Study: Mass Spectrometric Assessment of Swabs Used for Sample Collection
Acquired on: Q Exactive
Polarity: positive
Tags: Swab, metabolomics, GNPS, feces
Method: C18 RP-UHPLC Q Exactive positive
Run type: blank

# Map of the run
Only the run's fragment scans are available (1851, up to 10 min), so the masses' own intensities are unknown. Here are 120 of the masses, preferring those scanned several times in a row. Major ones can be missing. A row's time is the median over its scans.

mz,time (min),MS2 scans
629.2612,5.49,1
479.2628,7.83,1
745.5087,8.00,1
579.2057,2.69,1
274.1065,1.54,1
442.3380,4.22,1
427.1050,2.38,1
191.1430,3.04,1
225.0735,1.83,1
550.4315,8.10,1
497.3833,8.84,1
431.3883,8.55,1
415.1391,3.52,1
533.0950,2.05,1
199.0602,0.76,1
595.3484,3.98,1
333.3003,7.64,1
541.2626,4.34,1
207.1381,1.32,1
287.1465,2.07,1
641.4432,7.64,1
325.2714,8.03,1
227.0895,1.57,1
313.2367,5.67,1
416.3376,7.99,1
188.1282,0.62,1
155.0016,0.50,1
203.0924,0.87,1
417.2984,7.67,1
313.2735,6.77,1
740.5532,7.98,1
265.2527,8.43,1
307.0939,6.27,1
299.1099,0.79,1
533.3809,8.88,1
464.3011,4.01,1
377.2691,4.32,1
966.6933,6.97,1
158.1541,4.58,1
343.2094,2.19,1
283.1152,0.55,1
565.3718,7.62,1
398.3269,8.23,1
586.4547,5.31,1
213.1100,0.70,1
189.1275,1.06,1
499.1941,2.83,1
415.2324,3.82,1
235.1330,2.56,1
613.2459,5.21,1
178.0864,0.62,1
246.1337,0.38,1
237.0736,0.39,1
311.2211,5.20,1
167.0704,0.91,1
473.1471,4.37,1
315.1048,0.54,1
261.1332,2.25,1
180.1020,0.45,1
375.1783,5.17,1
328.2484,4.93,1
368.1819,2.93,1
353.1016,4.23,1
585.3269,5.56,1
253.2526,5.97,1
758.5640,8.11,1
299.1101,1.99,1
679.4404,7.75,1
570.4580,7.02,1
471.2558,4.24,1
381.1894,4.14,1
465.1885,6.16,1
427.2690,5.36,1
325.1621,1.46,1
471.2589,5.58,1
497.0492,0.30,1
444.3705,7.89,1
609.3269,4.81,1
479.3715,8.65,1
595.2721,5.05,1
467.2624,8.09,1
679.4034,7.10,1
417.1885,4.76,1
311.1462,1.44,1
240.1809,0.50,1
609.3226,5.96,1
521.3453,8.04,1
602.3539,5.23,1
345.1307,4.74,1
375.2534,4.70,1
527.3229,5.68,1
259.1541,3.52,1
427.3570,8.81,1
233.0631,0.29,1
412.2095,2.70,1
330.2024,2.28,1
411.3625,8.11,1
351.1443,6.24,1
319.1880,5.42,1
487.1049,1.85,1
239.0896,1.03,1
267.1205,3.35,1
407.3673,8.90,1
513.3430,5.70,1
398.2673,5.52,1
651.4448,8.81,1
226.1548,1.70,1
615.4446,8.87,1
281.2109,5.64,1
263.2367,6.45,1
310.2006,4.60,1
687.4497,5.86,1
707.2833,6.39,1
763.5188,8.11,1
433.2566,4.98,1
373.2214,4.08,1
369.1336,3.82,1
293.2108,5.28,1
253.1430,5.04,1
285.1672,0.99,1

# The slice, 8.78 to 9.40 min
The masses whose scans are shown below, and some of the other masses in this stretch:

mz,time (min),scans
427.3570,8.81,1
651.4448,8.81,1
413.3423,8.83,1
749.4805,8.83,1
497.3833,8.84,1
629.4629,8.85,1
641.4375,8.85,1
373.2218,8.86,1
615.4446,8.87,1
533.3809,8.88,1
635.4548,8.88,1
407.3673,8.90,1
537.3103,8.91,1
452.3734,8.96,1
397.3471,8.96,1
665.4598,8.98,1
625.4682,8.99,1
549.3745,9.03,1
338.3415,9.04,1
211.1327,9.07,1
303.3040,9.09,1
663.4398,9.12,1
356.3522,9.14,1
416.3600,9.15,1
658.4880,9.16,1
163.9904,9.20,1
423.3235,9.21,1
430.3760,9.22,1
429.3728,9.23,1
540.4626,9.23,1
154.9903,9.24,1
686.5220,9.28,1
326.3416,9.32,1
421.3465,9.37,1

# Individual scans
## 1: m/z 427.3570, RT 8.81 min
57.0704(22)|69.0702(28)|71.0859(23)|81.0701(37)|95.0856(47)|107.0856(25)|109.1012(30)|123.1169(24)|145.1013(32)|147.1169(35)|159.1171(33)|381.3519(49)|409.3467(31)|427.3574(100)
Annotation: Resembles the [M+H-H2O]+ spectrum of 7alpha-Hydroxycholesterol (CC(C)CCCC(C)C1CCC2C3C(O)C=C4CC(O)CCC4(C)C3CCC12C, m/z 385.3465); the precursor differs by +C2H2O. Ion formula C29H47O2+. The scaffold is a hypothesis.
Assigned peaks:
57.0704: C4H9+
69.0702: C5H9+
71.0859: C5H11+
81.0701: C6H9+
95.0856: C7H11+
107.0856: C8H11+
109.1012: C8H13+
123.1169: C9H15+
145.1013: C11H13+
147.1169: C11H15+
159.1171: C12H15+
409.3467: C29H45O+ loss of H2O
427.3574: C29H47O2+ (precursor)

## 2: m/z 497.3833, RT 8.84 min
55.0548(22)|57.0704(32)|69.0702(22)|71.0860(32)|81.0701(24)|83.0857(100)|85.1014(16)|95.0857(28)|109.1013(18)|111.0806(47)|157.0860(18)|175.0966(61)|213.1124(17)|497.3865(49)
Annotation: Best ion formula, uncertain: C29H53O6+. (p = 0.63).
Assigned peaks:
55.0548: C4H7+
57.0704: C4H9+
69.0702: C5H9+
71.0860: C5H11+
81.0701: C6H9+
83.0857: C6H11+
85.1014: C6H13+
95.0857: C7H11+
109.1013: C8H13+
111.0806: C7H11O+
157.0860: C8H13O3+
175.0966: C8H15O4+
213.1124: C11H17O4+
497.3865: C29H53O6+ (precursor)

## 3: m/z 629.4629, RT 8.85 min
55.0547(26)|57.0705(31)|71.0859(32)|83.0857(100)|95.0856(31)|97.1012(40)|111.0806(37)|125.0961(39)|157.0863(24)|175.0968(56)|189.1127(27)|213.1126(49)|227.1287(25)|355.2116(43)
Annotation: Best ion formula, uncertain: C35H65O9+.
Assigned peaks:
55.0547: C4H7+
57.0705: C4H9+
71.0859: C5H11+
83.0857: C6H11+
95.0856: C7H11+
97.1012: C7H13+
111.0806: C7H11O+
157.0863: C8H13O3+
175.0968: C8H15O4+
189.1127: C9H17O4+
213.1126: C11H17O4+
227.1287: C12H19O4+
355.2116: C19H31O6+

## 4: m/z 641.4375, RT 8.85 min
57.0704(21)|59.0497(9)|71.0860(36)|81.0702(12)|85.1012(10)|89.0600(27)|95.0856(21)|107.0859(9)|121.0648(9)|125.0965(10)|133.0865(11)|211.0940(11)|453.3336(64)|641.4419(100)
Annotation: Low-mass fragments fit 133.0865 C6H13O3+, 121.0648 C8H9O+, 107.0859 C8H11+, 95.0856 C7H11+, 89.0600 C4H9O2+, 85.1012 C6H13+, 81.0702 C6H9+, 71.0860 C5H11+, 59.0497 C3H7O+, 57.0704 C4H9+. Possible markers: 133.0865 (polyethylene glycol unit), 89.0600 (polyethylene glycol unit). Formula candidates: C34H61N2O9+ 0.20. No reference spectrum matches.

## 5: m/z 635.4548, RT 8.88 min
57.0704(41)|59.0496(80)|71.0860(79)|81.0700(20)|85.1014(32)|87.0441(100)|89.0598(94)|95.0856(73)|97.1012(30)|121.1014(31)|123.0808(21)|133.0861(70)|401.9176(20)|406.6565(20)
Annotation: Low-mass fragments fit 133.0861 C6H13O3+, 123.0808 C8H11O+, 97.1012 C7H13+, 95.0856 C7H11+, 89.0598 C4H9O2+, 87.0441 C4H7O2+, 85.1014 C6H13+, 81.0700 C6H9+, 71.0860 C5H11+, 59.0496 C3H7O+, 57.0704 C4H9+. Possible markers: 133.0861 (polyethylene glycol unit), 89.0598 (polyethylene glycol unit). Formula: undetermined. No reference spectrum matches.

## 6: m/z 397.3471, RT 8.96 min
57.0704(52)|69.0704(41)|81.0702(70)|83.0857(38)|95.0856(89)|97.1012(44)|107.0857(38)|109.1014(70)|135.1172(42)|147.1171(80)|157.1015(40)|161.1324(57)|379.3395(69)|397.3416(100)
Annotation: C28H44O, [M+H]+: ergocalciferol or an isomer (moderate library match). C=C1CCC(O)CC1=CC=C1CCCC2(C)C1CCC2C(C)C=CC(C)C(C)C.
Assigned peaks:
57.0704: C4H9+
69.0704: C5H9+
81.0702: C6H9+
83.0857: C6H11+
95.0856: C7H11+
97.1012: C7H13+
107.0857: C8H11+
109.1014: C8H13+
135.1172: C10H15+
147.1171: C11H15+
157.1015: C12H13+
161.1324: C12H17+

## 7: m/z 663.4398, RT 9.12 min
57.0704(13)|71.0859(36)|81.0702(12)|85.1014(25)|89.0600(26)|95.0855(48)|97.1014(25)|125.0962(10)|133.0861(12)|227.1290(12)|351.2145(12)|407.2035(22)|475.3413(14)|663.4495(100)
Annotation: Low-mass fragments fit 133.0861 C6H13O3+, 97.1014 C7H13+, 95.0855 C7H11+, 89.0600 C4H9O2+, 85.1014 C6H13+, 81.0702 C6H9+, 71.0859 C5H11+, 57.0704 C4H9+. Possible markers: 133.0861 (polyethylene glycol unit), 89.0600 (polyethylene glycol unit). Formula: undetermined. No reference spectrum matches.

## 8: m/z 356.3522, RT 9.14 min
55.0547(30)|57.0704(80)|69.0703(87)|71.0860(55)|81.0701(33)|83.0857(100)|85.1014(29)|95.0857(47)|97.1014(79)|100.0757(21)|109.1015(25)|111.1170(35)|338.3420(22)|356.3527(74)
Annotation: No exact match. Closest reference: FA 22:1 ([M+H]+ 339.3258), shifted by +17.0265 (+H3N). Ion formula C22H46NO2+. Most simply ammonia added, most simply the ammonium adduct of the same compound, position undetermined. The scaffold is a hypothesis.
Assigned peaks:
55.0547: C4H7+
57.0704: C4H9+
69.0703: C5H9+
71.0860: C5H11+
81.0701: C6H9+
83.0857: C6H11+
85.1014: C6H13+
95.0857: C7H11+
97.1014: C7H13+
100.0757: C5H10NO+
109.1015: C8H13+
111.1170: C8H15+
338.3420: C22H44NO+ loss of H2O
356.3527: C22H46NO2+ (precursor)

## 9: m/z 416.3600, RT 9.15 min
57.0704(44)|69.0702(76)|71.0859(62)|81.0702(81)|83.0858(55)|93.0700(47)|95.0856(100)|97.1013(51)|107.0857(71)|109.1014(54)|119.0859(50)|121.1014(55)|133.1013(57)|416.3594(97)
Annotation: Best ion formula, uncertain: C28H47O2+. What was isolated is the M+1 isotope of that ion. (p = 0.75)

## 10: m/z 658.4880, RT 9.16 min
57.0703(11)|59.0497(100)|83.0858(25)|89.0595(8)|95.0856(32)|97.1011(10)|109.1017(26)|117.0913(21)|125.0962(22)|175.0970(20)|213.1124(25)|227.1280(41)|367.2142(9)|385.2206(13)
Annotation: Best ion formula, uncertain: C36H68NO9+.
Assigned peaks:
57.0703: C4H9+
59.0497: C3H7O+
83.0858: C6H11+
95.0856: C7H11+
97.1011: C7H13+
109.1017: C8H13+
117.0913: C6H13O2+
175.0970: C8H15O4+
213.1124: C11H17O4+
227.1280: C12H19O4+

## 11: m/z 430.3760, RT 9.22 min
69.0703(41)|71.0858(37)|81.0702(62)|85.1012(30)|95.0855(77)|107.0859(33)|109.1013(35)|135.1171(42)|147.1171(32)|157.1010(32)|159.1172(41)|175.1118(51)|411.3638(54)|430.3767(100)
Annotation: Best ion formula, uncertain: C29H49O2+. What was isolated is the M+1 isotope of that ion. (p = 0.57)

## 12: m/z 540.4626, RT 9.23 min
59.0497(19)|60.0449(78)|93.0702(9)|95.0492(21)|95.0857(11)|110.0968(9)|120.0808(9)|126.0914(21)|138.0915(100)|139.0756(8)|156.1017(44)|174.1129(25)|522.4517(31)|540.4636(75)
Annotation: C32H62NO5+ fits the precursor's mass; [M+H]+ of C32H61NO5. Structure not assigned.
Assigned peaks:
59.0497: C3H7O+
60.0449: C2H6NO+
93.0702: C7H9+
95.0492: C6H7O+
95.0857: C7H11+
110.0968: C7H12N+
120.0808: C8H10N+
126.0914: C7H12NO+
138.0915: C8H12NO+
139.0756: C8H11O2+
156.1017: C8H14NO2+
174.1129: C8H16NO3+
522.4517: C32H60NO4+ loss of H2O
540.4636: C32H62NO5+ (precursor)

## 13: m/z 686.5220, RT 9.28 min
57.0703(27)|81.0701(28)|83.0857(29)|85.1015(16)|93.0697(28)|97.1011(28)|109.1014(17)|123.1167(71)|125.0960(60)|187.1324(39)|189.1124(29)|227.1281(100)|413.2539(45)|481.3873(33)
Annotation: Best ion formula, uncertain: C38H72NO9+.
Assigned peaks:
57.0703: C4H9+
81.0701: C6H9+
83.0857: C6H11+
85.1015: C6H13+
93.0697: C7H9+
97.1011: C7H13+
109.1014: C8H13+
123.1167: C9H15+
187.1324: C10H19O3+
189.1124: C9H17O4+
227.1281: C12H19O4+
413.2539: C22H37O7+

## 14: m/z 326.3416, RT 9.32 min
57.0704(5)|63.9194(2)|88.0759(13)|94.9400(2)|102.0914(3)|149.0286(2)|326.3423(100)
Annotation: Composition C21H44NO+; not identified further. (p = 0.98).
Assigned peaks:
57.0704: C4H9+
88.0759: C4H10NO+
102.0914: C5H12NO+
326.3423: C21H44NO+ (precursor)
Chance of each structure for C21H43NO [M+H]+:
N-propan-2-yloctadecanamide, CCCCCCCCCCCCCCCCCC(=O)NC(C)C (0.16)
4-heptadecylmorpholine, CCCCCCCCCCCCCCCCCN1CCOCC1 (0.08)
none of these (0.76)

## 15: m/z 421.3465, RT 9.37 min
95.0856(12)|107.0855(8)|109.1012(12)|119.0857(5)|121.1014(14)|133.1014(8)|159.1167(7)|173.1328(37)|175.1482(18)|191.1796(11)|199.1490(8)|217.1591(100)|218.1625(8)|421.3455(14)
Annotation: Composition C30H45O+; not identified further. (p = 0.98).
Assigned peaks:
95.0856: C7H11+
107.0855: C8H11+
109.1012: C8H13+
119.0857: C9H11+
133.1014: C10H13+
159.1167: C12H15+
173.1328: C13H17+
175.1482: C13H19+
191.1796: C14H23+
199.1490: C15H19+
217.1591: C15H21O+
421.3455: C30H45O+ (precursor)

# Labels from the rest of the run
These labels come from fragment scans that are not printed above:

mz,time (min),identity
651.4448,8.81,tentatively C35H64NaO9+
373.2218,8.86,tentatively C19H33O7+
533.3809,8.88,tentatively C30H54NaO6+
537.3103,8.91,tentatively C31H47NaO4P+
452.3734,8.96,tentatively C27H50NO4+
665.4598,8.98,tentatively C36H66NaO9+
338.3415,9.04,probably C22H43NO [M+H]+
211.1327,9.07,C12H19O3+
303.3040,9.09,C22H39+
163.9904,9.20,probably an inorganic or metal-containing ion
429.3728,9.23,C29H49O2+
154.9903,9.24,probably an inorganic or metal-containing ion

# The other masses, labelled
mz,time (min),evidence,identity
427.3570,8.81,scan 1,C29H47O2+
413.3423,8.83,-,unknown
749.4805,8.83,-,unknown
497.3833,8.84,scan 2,tentatively C29H53O6+
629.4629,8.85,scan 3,tentatively C35H65O9+
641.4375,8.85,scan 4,unknown
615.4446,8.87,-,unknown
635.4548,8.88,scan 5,unknown
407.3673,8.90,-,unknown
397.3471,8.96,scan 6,"tentatively ergocalciferol or an isomer, C28H44O [M+H]+"
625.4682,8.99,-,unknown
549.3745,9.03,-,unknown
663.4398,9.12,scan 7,unknown
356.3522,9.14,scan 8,C22H46NO2+
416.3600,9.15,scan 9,perhaps an isotope peak of C28H47O2+
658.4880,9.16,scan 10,tentatively C36H68NO9+
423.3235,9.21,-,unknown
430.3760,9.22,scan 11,perhaps an isotope peak of C29H49O2+
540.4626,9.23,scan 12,probably C32H61NO5 [M+H]+
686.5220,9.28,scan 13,tentatively C38H72NO9+
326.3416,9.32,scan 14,C21H44NO+
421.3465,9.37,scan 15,C30H45O+